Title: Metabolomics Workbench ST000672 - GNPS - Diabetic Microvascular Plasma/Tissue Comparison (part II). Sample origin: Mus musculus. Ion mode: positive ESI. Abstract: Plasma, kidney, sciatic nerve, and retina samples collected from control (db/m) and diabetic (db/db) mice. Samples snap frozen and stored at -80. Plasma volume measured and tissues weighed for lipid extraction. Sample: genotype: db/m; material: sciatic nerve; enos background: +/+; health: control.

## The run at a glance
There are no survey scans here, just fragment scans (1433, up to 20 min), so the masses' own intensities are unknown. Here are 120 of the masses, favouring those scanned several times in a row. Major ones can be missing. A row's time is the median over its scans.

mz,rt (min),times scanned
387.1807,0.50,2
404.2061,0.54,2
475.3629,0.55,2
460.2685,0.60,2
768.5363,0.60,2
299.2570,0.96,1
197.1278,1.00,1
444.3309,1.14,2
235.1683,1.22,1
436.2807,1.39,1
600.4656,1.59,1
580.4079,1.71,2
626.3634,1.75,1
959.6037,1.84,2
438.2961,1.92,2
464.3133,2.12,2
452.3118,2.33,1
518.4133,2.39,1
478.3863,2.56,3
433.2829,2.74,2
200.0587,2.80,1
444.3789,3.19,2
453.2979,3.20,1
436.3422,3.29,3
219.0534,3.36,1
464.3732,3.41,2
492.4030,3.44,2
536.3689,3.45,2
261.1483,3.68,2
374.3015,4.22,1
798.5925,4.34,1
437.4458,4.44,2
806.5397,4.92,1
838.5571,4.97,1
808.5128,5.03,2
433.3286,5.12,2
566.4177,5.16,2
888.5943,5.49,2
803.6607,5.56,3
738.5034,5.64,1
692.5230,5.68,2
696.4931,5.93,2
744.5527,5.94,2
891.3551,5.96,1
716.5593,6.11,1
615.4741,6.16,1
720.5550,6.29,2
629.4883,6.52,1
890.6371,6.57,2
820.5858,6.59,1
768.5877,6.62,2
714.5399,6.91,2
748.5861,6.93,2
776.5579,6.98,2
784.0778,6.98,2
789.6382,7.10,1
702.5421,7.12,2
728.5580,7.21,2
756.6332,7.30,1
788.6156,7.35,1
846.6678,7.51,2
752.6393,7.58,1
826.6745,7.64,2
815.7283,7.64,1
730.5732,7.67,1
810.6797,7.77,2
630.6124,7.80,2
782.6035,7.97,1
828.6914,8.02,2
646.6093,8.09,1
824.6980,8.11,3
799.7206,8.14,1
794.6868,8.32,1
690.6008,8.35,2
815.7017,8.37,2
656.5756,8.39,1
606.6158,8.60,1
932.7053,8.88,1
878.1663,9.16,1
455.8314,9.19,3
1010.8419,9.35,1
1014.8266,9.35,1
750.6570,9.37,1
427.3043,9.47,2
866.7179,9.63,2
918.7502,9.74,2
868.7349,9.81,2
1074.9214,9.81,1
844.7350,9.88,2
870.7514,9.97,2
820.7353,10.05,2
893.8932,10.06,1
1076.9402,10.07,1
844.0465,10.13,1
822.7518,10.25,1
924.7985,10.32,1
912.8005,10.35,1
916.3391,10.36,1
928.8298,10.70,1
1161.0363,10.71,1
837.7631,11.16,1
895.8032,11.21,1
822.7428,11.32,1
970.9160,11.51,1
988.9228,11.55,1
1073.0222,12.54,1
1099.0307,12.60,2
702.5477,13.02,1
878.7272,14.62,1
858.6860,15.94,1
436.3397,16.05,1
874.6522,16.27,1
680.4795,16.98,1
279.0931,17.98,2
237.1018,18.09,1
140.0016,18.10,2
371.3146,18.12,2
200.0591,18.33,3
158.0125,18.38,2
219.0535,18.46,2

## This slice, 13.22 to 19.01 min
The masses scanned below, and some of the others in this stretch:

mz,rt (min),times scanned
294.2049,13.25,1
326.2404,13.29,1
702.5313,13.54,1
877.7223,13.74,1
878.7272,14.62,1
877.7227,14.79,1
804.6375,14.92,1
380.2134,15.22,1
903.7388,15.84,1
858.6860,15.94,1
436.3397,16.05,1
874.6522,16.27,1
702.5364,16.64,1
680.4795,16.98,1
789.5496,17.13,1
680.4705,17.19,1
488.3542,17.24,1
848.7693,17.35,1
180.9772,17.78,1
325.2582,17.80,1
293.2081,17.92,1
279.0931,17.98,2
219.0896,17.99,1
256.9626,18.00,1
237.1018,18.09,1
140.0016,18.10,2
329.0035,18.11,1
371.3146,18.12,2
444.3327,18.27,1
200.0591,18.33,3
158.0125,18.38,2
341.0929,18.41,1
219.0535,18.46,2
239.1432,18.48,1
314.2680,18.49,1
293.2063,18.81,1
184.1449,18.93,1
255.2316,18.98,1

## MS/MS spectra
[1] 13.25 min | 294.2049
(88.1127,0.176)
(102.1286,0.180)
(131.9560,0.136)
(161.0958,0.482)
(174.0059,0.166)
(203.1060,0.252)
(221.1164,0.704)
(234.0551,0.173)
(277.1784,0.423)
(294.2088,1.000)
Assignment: Losses from the precursor: NH3 to 277.1784. Candidate ion formulas, none certain: C17H28NO3+ 0.83. Under C17H28NO3+: fragments: 277.1784 C17H25O3+, 221.1164 C13H17O3+, 161.0958 C11H13O+, 102.1286 C6H16N+, 88.1127 C5H14N+. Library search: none.

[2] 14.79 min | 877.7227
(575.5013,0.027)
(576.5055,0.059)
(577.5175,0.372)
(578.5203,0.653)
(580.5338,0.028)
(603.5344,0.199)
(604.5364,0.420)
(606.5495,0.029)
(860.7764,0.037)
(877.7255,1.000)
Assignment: Tentative composition C55H98NaO6+. This spectrum alone may not be enough to confirm it.

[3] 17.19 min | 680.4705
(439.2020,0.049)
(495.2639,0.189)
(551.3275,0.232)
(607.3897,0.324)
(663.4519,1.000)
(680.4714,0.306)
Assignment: Candidate ion formulas, none certain: C35H70NO9S+ 0.12. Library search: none.

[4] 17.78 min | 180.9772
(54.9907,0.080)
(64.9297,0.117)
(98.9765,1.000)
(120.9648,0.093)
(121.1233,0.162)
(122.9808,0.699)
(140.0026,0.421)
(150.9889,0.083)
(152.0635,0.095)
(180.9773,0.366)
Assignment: Reads as inorganic or metal-containing ion.

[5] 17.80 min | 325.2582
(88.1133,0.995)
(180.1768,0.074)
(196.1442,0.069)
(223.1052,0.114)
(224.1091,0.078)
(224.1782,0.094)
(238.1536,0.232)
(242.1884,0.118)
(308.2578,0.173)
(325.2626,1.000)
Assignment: No formula scored well. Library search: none.

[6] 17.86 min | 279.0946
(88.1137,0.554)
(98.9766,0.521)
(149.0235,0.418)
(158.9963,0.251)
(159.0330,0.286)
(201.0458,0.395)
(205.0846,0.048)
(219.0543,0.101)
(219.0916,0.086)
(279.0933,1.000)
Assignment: Ion formula C18H16OP+; adduct and structure open. Much of the strong signal is not assigned to this ion.

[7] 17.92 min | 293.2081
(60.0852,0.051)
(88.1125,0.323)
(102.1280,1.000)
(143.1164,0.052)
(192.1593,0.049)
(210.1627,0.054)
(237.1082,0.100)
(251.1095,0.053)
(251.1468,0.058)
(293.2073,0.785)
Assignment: Low-mass fragments fit 102.1280 C6H16N+, 88.1125 C5H14N+. No formula scored well. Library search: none.

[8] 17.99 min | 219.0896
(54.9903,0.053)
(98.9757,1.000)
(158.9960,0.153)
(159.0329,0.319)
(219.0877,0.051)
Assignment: Reads as metal adduct ion.

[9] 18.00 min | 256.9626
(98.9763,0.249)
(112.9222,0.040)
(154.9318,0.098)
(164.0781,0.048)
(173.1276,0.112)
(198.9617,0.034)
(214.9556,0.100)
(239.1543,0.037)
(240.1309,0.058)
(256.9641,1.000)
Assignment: Reads as inorganic or metal-containing ion.

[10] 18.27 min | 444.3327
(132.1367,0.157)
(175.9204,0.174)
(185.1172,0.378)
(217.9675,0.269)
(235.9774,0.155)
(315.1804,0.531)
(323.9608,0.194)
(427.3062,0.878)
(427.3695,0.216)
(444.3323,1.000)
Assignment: Likely formula C24H42O6 ([M+NH4]+, ion C24H46NO6+).
Possible structures for C24H42O6 [M+NH4]+ (probability): CC(C)(C)CC(C)(C)c1ccc(OCCOCCOCCOCCOCCO)cc1: 0.53; not listed: 0.47
Peak formulas, by exact mass: 444.3323 precursor; 427.3062 C24H43O6+ (loss of NH3); 315.1804 C16H27O6+; 185.1172 C10H17O3+

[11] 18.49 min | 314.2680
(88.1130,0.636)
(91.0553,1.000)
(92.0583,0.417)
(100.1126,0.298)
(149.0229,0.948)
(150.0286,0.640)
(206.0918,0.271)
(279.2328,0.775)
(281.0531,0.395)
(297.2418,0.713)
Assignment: Losses from the precursor: NH3 to 297.2418, H2O + NH3 to 279.2328. Low-mass fragments fit 100.1126 C6H14N+, 88.1130 C5H14N+. No formula scored well. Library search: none.

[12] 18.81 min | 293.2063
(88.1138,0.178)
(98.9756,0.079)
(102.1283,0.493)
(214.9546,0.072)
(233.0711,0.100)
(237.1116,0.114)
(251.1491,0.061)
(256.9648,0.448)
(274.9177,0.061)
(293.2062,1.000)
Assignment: Low-mass fragments fit 102.1283 C6H16N+. No formula scored well. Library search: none.

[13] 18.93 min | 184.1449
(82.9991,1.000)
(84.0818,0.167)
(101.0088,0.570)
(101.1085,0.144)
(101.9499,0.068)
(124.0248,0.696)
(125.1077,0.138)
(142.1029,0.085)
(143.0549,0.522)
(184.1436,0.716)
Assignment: Tentative composition C9H18N3O+. This spectrum alone may not be enough to confirm it. Much of the strong signal is not assigned to this ion.

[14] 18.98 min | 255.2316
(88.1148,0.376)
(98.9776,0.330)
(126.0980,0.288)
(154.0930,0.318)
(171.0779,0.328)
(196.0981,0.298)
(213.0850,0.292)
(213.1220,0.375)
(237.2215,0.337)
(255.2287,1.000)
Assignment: Losses from the precursor: H2O to 237.2215. No formula scored well. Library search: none.

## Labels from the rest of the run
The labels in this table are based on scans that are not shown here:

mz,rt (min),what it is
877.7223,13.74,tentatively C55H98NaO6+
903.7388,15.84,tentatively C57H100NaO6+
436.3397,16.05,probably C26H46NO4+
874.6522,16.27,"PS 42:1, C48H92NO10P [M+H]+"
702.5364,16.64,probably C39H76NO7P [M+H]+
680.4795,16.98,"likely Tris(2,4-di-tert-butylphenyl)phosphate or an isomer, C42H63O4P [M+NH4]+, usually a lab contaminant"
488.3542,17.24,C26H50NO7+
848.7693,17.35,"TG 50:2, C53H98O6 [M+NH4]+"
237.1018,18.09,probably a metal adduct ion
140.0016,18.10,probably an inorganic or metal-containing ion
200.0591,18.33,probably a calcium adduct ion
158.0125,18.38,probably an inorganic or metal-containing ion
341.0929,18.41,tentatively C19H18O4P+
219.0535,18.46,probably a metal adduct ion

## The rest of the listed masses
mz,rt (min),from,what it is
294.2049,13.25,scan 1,unknown
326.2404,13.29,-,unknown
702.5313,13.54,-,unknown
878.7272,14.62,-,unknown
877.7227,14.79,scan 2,tentatively C55H98NaO6+
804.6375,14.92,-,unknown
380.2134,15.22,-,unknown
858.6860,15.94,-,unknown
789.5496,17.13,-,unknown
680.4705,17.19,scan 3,unknown
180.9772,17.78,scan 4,probably an inorganic or metal-containing ion
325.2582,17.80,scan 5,unknown
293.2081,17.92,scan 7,unknown
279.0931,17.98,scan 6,probably C18H16OP+ (the spectrum may be mixed)
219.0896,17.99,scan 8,probably a metal adduct ion
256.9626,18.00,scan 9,probably an inorganic or metal-containing ion
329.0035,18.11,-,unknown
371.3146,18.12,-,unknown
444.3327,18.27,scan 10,probably C24H42O6 [M+NH4]+
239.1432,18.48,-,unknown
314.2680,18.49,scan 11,unknown
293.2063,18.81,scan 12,unknown
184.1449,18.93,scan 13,tentatively C9H18N3O+ (the spectrum may be mixed)
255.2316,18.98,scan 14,unknown